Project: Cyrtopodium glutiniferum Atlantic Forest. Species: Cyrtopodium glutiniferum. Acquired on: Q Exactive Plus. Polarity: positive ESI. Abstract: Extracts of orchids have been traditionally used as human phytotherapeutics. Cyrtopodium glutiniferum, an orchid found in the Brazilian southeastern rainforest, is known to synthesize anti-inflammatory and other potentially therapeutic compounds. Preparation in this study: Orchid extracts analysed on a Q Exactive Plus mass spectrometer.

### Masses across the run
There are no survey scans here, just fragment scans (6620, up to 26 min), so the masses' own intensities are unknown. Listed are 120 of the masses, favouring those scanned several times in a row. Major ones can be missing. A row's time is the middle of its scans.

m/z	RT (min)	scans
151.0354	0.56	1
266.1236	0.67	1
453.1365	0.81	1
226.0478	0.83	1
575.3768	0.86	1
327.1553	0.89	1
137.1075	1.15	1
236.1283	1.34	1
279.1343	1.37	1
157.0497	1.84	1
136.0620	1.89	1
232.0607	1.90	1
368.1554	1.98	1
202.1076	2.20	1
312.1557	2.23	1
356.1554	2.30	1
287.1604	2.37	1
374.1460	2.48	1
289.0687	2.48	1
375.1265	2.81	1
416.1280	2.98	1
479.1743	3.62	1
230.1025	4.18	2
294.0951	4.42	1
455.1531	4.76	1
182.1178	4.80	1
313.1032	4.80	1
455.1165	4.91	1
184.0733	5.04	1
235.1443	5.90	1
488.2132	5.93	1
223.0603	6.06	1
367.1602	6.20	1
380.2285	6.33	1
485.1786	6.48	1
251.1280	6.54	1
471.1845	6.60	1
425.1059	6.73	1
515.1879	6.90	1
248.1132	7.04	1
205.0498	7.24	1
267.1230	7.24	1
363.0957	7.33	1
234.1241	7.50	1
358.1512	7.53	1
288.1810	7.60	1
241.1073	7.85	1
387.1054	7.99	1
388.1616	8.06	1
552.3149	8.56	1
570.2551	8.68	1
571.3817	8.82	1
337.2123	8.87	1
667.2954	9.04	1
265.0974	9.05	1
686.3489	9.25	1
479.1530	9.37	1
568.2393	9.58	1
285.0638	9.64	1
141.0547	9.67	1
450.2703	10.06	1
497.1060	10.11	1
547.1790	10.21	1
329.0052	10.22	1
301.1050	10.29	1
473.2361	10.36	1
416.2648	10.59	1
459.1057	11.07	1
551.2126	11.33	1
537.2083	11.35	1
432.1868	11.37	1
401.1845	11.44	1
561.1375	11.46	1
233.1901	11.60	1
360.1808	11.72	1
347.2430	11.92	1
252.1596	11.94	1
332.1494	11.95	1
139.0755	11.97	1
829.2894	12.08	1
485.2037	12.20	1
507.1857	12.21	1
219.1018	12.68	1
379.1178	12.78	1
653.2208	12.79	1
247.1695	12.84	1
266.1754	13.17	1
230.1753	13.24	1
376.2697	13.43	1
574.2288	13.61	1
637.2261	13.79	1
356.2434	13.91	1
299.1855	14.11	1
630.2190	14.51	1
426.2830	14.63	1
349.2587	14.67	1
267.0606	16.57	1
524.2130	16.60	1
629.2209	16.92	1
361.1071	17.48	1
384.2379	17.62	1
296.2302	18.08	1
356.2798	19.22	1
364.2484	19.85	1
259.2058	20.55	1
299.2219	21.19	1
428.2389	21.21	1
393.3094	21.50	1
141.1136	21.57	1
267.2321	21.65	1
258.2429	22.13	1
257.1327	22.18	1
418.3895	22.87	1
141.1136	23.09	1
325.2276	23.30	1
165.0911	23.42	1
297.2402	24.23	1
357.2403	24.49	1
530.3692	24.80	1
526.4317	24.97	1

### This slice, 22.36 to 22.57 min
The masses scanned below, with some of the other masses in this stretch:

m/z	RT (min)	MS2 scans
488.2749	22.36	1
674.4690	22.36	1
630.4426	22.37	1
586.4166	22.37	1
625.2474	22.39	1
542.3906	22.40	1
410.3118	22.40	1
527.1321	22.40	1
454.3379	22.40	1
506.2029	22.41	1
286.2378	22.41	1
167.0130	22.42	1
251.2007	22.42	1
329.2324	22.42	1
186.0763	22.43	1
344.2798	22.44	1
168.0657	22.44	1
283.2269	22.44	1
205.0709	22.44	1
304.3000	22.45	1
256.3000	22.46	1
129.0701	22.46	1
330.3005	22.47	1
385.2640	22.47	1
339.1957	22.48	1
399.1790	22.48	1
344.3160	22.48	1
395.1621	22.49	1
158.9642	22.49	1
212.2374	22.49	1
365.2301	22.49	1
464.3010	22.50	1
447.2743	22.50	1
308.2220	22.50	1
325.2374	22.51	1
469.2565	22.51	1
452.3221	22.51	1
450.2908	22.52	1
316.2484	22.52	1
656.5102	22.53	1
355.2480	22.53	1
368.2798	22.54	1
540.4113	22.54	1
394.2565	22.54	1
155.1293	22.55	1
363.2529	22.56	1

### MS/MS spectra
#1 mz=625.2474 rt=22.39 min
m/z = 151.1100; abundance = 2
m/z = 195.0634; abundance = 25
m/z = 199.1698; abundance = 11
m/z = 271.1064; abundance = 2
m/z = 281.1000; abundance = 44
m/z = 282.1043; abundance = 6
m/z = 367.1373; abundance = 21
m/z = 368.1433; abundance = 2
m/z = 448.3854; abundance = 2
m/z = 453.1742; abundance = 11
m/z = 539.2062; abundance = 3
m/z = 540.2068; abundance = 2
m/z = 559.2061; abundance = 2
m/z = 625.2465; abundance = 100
Tentatively CC1CC(=O)OC(C)CC(=O)OC(C)CC(=O)OC(C)CC(=O)OC(C)CC(=O)OC(C)CC(=O)OC(C)CC(=O)O1 (C28H42O14, [M+Na]+). Estimated probability 0.57.
Ranked candidates for C28H42O14 [M+Na]+:
0.57 CC1CC(=O)OC(C)CC(=O)OC(C)CC(=O)OC(C)CC(=O)OC(C)CC(=O)OC(C)CC(=O)OC(C)CC(=O)O1
0.06 CCC1OC(=O)C(CC)OC(=O)C(CC)OC(=O)C(CC)OC(=O)C(CC)OC(=O)C(CC)OC(=O)C(CC)OC1=O
0.37 none of these
Fragment ions:
625.2465 = precursor
559.2061 = C25H35O14+ (C3H7Na lost)
453.1742 = C20H30NaO10+
367.1373 = C16H24NaO8+
281.1000 = C12H18NaO6+
199.1698 = C12H23O2+
195.0634 = C8H12NaO4+

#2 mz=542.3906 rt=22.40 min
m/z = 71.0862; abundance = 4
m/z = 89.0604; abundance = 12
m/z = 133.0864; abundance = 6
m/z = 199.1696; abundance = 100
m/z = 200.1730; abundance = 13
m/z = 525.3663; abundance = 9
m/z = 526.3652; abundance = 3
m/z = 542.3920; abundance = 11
Likely CCCCCCCCCC(=O)OCCOCCOCCOCCOCCOCCOCCOCCO (C26H52O10, [M+NH4]+). Estimated probability 0.71. Class: Fatty Acyls.
Ranked candidates for C26H52O10 [M+NH4]+:
0.71 CCCCCCCCCC(=O)OCCOCCOCCOCCOCCOCCOCCOCCO
0.29 none of these
Fragment ions:
542.3920 = precursor
525.3663 = C26H53O10+ (NH3 lost)
199.1696 = C12H23O2+ from *CCOC(=O)CCCCCCCCC
133.0864 = C6H13O3+ from *CCOCCOCCO
89.0604 = C4H9O2+ from *CCOCCO

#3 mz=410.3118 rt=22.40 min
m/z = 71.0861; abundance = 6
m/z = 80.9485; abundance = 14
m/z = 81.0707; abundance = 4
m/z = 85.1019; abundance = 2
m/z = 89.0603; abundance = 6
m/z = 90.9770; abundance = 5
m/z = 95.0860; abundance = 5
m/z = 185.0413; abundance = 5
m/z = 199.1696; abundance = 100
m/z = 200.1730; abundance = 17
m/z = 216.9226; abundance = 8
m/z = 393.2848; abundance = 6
Likely formula C20H40O7 ([M+NH4]+, ion C20H44NO7+). Estimated probability 0.95.
Ranked candidates for C20H40O7 [M+NH4]+:
0.41 CCCCCCCCCC(=O)OCCOCCOCCOCCOCCO
0.59 none of these
Fragment ions:
199.1696 = C12H23O2+
95.0860 = C7H11+
89.0603 = C4H9O2+
81.0707 = C6H9+
71.0861 = C5H11+

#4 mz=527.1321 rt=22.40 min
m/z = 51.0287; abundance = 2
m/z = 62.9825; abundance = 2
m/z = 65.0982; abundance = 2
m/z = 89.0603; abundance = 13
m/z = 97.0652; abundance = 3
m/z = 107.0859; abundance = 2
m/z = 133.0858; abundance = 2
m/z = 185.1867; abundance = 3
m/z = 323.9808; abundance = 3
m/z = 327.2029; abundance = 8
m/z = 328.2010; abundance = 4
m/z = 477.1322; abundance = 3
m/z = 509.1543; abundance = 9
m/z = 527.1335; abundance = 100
Composition C25H28KO10+; not identified further. This ion alone may not settle the call.

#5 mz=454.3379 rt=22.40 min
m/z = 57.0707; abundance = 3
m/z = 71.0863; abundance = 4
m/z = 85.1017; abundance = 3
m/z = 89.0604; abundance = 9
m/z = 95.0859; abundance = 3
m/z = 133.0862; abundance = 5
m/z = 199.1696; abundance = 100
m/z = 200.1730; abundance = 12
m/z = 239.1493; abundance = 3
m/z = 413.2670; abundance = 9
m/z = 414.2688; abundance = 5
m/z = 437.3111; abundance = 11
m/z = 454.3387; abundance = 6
Likely formula C22H44O8 ([M+NH4]+, ion C22H48NO8+). Estimated probability 0.97.
Ranked candidates for C22H44O8 [M+NH4]+:
0.44 CCCCCCCCCC(=O)OCCOCCOCCOCCOCCOCCO
0.56 none of these
Fragment ions:
454.3387 = precursor
199.1696 = C12H23O2+
133.0862 = C6H13O3+
89.0604 = C4H9O2+

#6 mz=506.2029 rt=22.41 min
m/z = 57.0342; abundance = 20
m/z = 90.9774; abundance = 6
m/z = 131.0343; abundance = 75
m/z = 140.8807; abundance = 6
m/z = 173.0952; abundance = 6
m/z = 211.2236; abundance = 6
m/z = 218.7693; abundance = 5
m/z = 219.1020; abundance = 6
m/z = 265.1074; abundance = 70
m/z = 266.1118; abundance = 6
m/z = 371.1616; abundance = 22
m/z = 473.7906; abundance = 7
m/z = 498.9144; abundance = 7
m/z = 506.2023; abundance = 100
Likely formula C25H28O10 ([M+NH4]+, ion C25H32NO10+). Estimated probability 0.90.
Ranked candidates for C25H28O10 [M+NH4]+:
0.21 CC(C)(c1ccc(OCC(COC=O)OC=O)cc1)c1ccc(OCC(COC=O)OC=O)cc1 (in silico)
0.79 none of these
Fragment ions:
506.2023 = precursor
265.1074 = C14H17O5+
219.1020 = C13H15O3+
131.0343 = C5H7O4+
57.0342 = C3H5O+

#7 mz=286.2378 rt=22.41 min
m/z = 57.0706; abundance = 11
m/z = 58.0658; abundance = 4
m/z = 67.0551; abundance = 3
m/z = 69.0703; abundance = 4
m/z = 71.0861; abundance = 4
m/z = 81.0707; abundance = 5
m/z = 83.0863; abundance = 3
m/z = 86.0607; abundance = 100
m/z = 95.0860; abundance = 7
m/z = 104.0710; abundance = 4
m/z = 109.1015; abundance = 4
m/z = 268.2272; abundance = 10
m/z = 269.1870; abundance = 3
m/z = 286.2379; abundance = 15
Likely formula C16H31NO3 ([M+H]+, ion C16H32NO3+). Estimated probability 0.96.
Fragment ions:
286.2379 = precursor
95.0860 = C7H11+
86.0607 = C4H8NO+
81.0707 = C6H9+
71.0861 = C5H11+
57.0706 = C4H9+

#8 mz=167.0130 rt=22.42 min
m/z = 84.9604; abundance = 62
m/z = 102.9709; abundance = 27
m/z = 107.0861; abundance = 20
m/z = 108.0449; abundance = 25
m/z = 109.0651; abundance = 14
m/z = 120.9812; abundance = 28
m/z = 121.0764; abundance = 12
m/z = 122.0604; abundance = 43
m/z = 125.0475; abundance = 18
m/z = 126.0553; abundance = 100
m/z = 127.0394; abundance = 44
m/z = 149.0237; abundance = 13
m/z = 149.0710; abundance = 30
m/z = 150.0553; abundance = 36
Formula: undetermined. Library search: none.

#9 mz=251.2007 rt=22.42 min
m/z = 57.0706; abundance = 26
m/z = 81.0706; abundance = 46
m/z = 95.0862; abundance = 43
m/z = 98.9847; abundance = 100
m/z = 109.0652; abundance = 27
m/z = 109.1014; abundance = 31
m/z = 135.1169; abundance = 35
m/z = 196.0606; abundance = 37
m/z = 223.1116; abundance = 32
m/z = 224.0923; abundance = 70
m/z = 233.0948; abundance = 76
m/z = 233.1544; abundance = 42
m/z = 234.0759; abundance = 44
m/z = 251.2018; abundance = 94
Tentative composition C16H27O2+. May be an in-source fragment.

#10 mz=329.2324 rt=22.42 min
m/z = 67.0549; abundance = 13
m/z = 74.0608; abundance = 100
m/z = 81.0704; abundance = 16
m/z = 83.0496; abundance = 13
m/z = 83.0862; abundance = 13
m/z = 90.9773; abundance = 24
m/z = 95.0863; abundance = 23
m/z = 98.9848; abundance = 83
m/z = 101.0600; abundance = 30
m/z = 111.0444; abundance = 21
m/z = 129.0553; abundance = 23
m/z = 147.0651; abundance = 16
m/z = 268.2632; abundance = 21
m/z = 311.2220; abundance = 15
Tentative composition C18H33O5+.

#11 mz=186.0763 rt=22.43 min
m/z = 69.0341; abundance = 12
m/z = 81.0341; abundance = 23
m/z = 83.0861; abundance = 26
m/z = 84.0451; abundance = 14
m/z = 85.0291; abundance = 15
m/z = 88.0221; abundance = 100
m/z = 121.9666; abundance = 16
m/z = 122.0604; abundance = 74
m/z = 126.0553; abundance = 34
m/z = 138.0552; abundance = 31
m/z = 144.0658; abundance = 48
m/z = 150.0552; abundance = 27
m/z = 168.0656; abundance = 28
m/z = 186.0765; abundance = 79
Composition C8H12NO4+; not identified further. Estimated probability 1.00.
Ranked candidates:
0.21 N-Acetyl-D-Mannosamine, CC(=O)NC(C=O)C(O)C(O)C(O)CO as [M+H-2H2O]+
0.06 2-Acetamidoglucal, CC(=O)NC1=COC(CO)C(O)C1O as [M+H-H2O]+
0.04 CC(=O)NC1C2OCC(O2)C(O)C1O as [M+H-H2O]+
0.69 none of these
Fragment ions:
186.0765 = precursor
168.0656 = C8H10NO3+ (H2O lost)
150.0552 = C8H8NO2+ (2 H2O lost)
144.0658 = C6H10NO3+ (C2H2O lost)
138.0552 = C7H8NO2+ (CH4O2 lost)
126.0553 = C6H8NO2+ (C2H4O2 lost)
122.0604 = C7H8NO+ (CH2O2 + H2O lost)
85.0291 = C4H5O2+
84.0451 = C4H6NO+
83.0861 = C6H11+
81.0341 = C5H5O+
69.0341 = C4H5O+

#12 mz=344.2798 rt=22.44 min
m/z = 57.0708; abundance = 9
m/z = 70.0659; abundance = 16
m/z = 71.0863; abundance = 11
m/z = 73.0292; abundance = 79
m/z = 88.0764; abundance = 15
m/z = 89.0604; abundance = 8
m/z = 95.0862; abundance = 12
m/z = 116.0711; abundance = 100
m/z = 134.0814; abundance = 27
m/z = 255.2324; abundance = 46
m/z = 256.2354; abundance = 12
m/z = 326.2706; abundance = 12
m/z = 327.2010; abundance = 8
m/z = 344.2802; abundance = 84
Composition C19H38NO4+; not identified further. Estimated probability 1.00.
Fragment ions:
344.2802 = precursor
326.2706 = C19H36NO3+ (H2O lost)
255.2324 = C16H31O2+ (C3H7NO2 lost)
134.0814 = C5H12NO3+
116.0711 = C5H10NO2+
95.0862 = C7H11+
88.0764 = C4H10NO+
73.0292 = C3H5O2+
71.0863 = C5H11+
70.0659 = C4H8N+
57.0708 = C4H9+

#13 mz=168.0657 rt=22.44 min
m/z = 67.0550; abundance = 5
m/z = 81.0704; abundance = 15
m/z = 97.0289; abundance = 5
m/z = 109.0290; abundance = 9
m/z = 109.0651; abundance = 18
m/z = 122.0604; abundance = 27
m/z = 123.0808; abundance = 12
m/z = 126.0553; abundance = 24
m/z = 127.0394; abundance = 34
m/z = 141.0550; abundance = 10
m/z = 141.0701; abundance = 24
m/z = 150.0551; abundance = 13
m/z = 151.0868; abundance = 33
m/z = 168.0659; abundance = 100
Composition C8H10NO3+; not identified further. Estimated probability 1.00.
Fragment ions:
168.0659 = precursor
150.0551 = C8H8NO2+ (H2O lost)
141.0550 = C7H9O3+ (HCN lost)
127.0394 = C6H7O3+ (C2H3N lost)
126.0553 = C6H8NO2+ (C2H2O lost)
122.0604 = C7H8NO+ (CH2O2 lost)
109.0651 = C7H9O+ (CHNO2 lost)
109.0290 = C6H5O2+ (C2H5NO lost)
97.0289 = C5H5O2+ (C3H5NO lost)
81.0704 = C6H9+ (C2HNO3 lost)
67.0550 = C5H7+

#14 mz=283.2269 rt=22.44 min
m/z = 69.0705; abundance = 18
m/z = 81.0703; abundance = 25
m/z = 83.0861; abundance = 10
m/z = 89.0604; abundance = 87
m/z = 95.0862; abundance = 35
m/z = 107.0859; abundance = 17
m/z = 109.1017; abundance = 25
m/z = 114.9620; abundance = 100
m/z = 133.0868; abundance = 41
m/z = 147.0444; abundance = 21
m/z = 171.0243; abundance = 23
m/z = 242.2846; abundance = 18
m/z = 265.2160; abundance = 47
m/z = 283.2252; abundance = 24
Likely formula C17H30O3 ([M+H]+, ion C17H31O3+). Estimated probability 0.84.
Fragment ions:
283.2252 = precursor
109.1017 = C8H13+
107.0859 = C8H11+
95.0862 = C7H11+
83.0861 = C6H11+
81.0703 = C6H9+
69.0705 = C5H9+

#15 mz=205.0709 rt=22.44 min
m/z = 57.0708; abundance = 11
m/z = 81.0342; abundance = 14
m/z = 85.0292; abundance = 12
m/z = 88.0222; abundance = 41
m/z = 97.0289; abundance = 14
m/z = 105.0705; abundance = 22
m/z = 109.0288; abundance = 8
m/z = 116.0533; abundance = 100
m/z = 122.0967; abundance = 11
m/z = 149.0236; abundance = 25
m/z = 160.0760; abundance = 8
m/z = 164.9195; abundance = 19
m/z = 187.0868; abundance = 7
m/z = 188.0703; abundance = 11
Composition C8H13O6+; not identified further. Some main peaks are unassigned, so the spectrum may be mixed.

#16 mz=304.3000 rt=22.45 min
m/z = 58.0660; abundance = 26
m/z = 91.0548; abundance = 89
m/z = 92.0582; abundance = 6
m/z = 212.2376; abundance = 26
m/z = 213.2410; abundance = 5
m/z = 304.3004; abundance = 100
[M]+ of C21H38N: Benzododecinium, CCCCCCCCCCCC[N+](C)(C)Cc1ccccc1, or an isomer much like it. Estimated probability 0.97.
Fragment ions:
304.3004 = precursor
212.2376 = C14H30N+ (C7H8 lost)
91.0548 = C7H7+
58.0660 = C3H8N+

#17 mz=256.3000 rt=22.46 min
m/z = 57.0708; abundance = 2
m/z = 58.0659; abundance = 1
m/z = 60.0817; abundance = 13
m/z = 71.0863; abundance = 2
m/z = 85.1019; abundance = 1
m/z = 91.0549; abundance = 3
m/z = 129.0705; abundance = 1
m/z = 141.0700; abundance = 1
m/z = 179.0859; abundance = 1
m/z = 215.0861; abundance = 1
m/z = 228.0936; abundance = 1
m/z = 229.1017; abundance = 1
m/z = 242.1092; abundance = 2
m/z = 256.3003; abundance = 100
[M]+ of C17H38N: Trimethyltetradecylammonium, CCCCCCCCCCCCCC[N+](C)(C)C, or an isomer much like it. Estimated probability 0.90.
Fragment ions:
256.3003 = precursor
85.1019 = C6H13+
71.0863 = C5H11+
60.0817 = C3H10N+
58.0659 = C3H8N+
57.0708 = C4H9+

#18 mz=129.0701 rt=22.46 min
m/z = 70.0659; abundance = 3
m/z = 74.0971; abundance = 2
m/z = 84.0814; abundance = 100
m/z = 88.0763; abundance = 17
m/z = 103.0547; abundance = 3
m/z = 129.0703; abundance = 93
Formula: undetermined. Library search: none.

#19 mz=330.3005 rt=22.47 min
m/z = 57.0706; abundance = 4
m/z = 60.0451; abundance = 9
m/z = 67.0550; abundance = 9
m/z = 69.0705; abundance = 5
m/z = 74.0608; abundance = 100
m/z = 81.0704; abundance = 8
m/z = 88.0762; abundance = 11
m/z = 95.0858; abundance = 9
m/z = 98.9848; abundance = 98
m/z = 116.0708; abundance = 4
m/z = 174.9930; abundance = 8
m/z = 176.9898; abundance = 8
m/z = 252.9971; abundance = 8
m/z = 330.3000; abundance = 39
Composition C19H40NO3+; not identified further. Estimated probability 0.99.
Fragment ions:
330.3000 = precursor
116.0708 = C5H10NO2+
95.0858 = C7H11+
88.0762 = C4H10NO+
81.0704 = C6H9+
74.0608 = C3H8NO+
69.0705 = C5H9+
67.0550 = C5H7+
60.0451 = C2H6NO+

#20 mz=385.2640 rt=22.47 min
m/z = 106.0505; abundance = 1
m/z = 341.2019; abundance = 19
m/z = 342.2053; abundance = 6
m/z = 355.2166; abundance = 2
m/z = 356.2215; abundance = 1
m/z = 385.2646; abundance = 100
C27H33N2, seen as [M]+; assigned to Brilliant Green Cation, CCN(CC)c1ccc(C(=C2C=CC(=[N+](CC)CC)C=C2)c2ccccc2)cc1. Estimated probability 0.93. Class: Benzene and substituted derivatives.
Ranked candidates for C27H33N2 [M]+:
0.93 Brilliant Green Cation, CCN(CC)c1ccc(C(=C2C=CC(=[N+](CC)CC)C=C2)c2ccccc2)cc1
0.07 none of these
Fragment ions:
385.2646 = precursor
341.2019 = C24H25N2+ (C3H8 lost)

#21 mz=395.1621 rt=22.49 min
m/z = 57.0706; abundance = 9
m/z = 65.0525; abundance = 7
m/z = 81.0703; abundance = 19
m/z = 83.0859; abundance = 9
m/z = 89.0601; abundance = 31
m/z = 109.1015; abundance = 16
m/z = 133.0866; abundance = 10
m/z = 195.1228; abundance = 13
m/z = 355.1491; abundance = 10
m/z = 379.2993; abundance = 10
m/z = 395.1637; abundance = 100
Fragments with one fitting formula: 133.0866 C6H13O3+, 109.1015 C8H13+, 89.0601 C4H9O2+, 83.0859 C6H11+, 81.0703 C6H9+. Possible markers: 133.0866 (polyethylene glycol unit), 89.0601 (polyethylene glycol unit). Formula: undetermined. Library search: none.

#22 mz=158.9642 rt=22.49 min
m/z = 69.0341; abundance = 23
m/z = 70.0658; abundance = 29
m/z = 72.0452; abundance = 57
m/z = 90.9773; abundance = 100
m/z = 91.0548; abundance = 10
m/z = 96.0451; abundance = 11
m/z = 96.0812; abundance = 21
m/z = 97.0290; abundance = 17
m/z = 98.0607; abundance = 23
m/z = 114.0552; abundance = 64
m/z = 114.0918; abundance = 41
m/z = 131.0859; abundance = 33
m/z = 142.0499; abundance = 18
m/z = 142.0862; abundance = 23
Formula: undetermined. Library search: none.

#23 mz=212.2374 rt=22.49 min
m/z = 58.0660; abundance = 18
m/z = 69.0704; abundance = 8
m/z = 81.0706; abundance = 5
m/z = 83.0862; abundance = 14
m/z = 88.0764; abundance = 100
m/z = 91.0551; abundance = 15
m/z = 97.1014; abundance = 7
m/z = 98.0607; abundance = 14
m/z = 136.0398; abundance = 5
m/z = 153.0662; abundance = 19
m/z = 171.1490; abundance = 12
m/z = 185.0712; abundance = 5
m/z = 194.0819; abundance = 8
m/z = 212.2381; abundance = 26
Tentative composition C14H30N+. The call may need more than this one scan. Some main peaks are unassigned, so the spectrum may be mixed.

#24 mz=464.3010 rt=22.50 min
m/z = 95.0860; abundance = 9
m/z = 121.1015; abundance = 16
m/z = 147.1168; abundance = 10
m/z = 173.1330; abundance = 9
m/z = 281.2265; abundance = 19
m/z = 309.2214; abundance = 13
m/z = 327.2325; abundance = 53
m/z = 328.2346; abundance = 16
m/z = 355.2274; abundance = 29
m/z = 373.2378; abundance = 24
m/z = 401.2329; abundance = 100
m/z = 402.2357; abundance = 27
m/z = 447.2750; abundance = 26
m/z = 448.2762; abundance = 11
Likely formula C26H38O6 ([M+NH4]+, ion C26H42NO6+). Estimated probability 0.99.
Fragment ions:
447.2750 = C26H39O6+ (NH3 lost)
401.2329 = C24H33O5+
373.2378 = C23H33O4+ (C3H9NO2 lost)
355.2274 = C23H31O3+
327.2325 = C22H31O2+
173.1330 = C13H17+
147.1168 = C11H15+
121.1015 = C9H13+
95.0860 = C7H11+

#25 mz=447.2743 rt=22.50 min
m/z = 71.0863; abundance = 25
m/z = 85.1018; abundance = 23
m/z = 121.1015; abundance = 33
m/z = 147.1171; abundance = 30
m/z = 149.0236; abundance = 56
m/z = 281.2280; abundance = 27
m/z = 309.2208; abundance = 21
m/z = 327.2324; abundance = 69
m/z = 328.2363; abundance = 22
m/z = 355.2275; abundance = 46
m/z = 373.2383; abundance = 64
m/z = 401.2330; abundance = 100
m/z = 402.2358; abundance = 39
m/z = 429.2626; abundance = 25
Appears at about the same time as scan 24, and the two masses fit one molecule, C26H38O6, as [M+NH4]+ there and [M+H]+ here. The ion is then C26H39O6+.
Fragment ions:
401.2330 = C24H33O5+ (C2H6O lost)
373.2383 = C23H33O4+ (C3H6O2 lost)
355.2275 = C23H31O3+ (C3H8O3 lost)
327.2324 = C22H31O2+
281.2280 = C21H29+
149.0236 = C8H5O3+
147.1171 = C11H15+
121.1015 = C9H13+
85.1018 = C6H13+
71.0863 = C5H11+

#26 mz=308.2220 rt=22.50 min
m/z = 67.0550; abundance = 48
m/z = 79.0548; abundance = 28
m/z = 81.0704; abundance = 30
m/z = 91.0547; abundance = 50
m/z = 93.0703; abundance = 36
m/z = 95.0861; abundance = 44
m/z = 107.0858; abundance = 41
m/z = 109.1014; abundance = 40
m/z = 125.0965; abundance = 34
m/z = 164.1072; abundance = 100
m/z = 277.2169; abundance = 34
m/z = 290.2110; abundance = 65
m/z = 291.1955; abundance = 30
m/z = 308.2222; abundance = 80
Composition C18H30NO3+; not identified further. Estimated probability 0.97.
Fragment ions:
308.2222 = precursor
164.1072 = C10H14NO+
125.0965 = C8H13O+
109.1014 = C8H13+
107.0858 = C8H11+
95.0861 = C7H11+
93.0703 = C7H9+
91.0547 = C7H7+
81.0704 = C6H9+
79.0548 = C6H7+
67.0550 = C5H7+

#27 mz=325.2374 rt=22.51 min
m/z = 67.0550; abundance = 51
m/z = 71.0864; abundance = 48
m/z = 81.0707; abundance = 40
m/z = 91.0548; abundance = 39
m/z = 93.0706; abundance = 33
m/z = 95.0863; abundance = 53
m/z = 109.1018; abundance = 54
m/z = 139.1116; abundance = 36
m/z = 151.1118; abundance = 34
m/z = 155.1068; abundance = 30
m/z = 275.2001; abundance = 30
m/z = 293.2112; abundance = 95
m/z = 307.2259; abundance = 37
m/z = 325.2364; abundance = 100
Precursor loses CH4O to 293.2112. Fragments with one fitting formula: 109.1018 C8H13+, 95.0863 C7H11+, 93.0706 C7H9+, 91.0548 C7H7+, 81.0707 C6H9+. Possible markers: 91.0548 (benzyl or tropylium). Formula: undetermined. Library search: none.

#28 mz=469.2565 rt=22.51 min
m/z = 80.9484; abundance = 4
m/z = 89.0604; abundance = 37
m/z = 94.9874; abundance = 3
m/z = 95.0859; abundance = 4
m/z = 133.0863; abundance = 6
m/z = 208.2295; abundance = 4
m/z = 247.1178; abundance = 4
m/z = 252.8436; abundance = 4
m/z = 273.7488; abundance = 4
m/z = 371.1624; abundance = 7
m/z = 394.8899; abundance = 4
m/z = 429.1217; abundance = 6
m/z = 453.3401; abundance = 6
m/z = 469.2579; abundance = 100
Comes out with scan 24, and the two masses fit one molecule, C26H38O6, as [M+NH4]+ there and [M+Na]+ here. The ion is then C26H38NaO6+.
Fragment ions:
469.2579 = precursor
247.1178 = C11H19O6+
95.0859 = C7H11+

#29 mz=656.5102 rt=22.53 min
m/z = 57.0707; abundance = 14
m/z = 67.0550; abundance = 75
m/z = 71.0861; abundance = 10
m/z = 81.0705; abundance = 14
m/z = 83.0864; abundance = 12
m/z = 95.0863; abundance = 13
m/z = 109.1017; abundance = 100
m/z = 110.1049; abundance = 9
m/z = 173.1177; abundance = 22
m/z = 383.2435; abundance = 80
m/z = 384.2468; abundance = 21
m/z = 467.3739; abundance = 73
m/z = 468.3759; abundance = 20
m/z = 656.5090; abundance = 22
Likely formula C37H66O8 ([M+NH4]+, ion C37H70NO8+). Estimated probability 0.93. Class: Glycerolipids.
Fragment ions:
656.5090 = precursor
467.3739 = C28H51O5+
383.2435 = C21H35O6+
173.1177 = C9H17O3+
109.1017 = C8H13+
95.0863 = C7H11+
83.0864 = C6H11+
81.0705 = C6H9+
71.0861 = C5H11+
67.0550 = C5H7+
57.0707 = C4H9+

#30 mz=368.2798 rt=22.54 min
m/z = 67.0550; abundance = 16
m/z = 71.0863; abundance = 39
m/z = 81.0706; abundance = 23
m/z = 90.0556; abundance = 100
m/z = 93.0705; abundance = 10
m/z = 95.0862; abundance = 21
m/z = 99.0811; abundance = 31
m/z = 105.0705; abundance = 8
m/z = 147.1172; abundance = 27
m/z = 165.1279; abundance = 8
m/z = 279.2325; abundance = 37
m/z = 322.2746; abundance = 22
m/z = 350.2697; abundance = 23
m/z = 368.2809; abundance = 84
Composition C21H38NO4+; not identified further. Estimated probability 1.00.
Fragment ions:
368.2809 = precursor
350.2697 = C21H36NO3+ (H2O lost)
322.2746 = C20H36NO2+ (CH2O2 lost)
279.2325 = C18H31O2+ (C3H7NO2 lost)
165.1279 = C11H17O+
147.1172 = C11H15+
105.0705 = C8H9+
99.0811 = C6H11O+
95.0862 = C7H11+
93.0705 = C7H9+
90.0556 = C3H8NO2+
81.0706 = C6H9+
71.0863 = C5H11+
67.0550 = C5H7+

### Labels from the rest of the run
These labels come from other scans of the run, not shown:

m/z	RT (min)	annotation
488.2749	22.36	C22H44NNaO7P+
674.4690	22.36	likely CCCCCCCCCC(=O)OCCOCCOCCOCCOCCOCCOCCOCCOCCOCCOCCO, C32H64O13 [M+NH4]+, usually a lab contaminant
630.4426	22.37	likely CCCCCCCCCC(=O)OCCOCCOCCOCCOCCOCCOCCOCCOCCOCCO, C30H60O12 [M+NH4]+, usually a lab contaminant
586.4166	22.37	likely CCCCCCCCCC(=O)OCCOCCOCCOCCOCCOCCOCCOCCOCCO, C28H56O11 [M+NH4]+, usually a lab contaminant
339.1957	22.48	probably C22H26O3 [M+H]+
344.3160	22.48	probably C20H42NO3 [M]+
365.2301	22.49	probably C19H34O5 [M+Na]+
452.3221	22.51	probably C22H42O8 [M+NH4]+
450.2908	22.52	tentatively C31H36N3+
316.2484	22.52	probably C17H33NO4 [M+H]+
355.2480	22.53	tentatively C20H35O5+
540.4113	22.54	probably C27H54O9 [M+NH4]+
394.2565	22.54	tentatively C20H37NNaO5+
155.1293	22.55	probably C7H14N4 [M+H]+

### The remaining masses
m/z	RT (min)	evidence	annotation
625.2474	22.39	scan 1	tentatively CC1CC(=O)OC(C)CC(=O)OC(C)CC(=O)OC(C)CC(=O)OC(C)CC(=O)OC(C)CC(=O)OC(C)CC(=O)O1, C28H42O14 [M+Na]+, usually a lab contaminant
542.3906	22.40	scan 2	likely CCCCCCCCCC(=O)OCCOCCOCCOCCOCCOCCOCCOCCO, C26H52O10 [M+NH4]+, usually a lab contaminant
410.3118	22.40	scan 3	probably C20H40O7 [M+NH4]+
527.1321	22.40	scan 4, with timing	probably [M+K]+ of the molecule that gives 506.2029 (C25H28O10)
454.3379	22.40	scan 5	probably C22H44O8 [M+NH4]+
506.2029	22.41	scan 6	probably C25H28O10 [M+NH4]+
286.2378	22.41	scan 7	probably C16H31NO3 [M+H]+
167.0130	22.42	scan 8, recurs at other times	unlabelled (perhaps background, or a peak's tail)
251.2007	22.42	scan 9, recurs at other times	tentatively C16H27O2+ (perhaps background, or a peak's tail)
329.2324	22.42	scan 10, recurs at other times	tentatively C18H33O5+ (perhaps background, or a peak's tail)
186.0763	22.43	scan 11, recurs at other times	C8H12NO4+ (perhaps background, or a peak's tail)
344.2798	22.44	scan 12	C19H38NO4+
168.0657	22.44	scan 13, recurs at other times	C8H10NO3+ (perhaps background, or a peak's tail)
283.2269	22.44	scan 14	probably C17H30O3 [M+H]+
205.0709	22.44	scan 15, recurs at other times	probably C8H13O6+ (the spectrum may be mixed) (perhaps background, or a peak's tail)
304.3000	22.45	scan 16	Benzododecinium or an isomer, C21H38N [M]+, usually a lab contaminant
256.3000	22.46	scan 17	Trimethyltetradecylammonium or an isomer, C17H38N [M]+, usually a lab contaminant
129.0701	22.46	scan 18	unlabelled
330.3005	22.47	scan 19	C19H40NO3+
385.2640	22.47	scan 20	Brilliant Green Cation, C27H33N2 [M]+, usually a lab contaminant
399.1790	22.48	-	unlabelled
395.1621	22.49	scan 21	unlabelled
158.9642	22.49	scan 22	unlabelled
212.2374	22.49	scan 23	tentatively C14H30N+ (the spectrum may be mixed)
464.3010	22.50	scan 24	probably C26H38O6 [M+NH4]+
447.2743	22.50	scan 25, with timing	probably [M+H]+ of the molecule that gives 464.3010 (C26H38O6)
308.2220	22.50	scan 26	C18H30NO3+
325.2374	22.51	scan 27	unlabelled
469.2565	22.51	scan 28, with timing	probably [M+Na]+ of the molecule that gives 464.3010 (C26H38O6)
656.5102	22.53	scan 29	probably C37H66O8 [M+NH4]+
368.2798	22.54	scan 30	C21H38NO4+
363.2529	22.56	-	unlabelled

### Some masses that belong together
- At 22.41 min, 2 masses probably come from one molecule, C25H28O10: 506.2029 [M+NH4]+ and 527.1321 [M+K]+.
- At 22.50 min, 3 masses probably come from one molecule, C26H38O6: 464.3010 [M+NH4]+, 447.2743 [M+H]+ and 469.2565 [M+Na]+.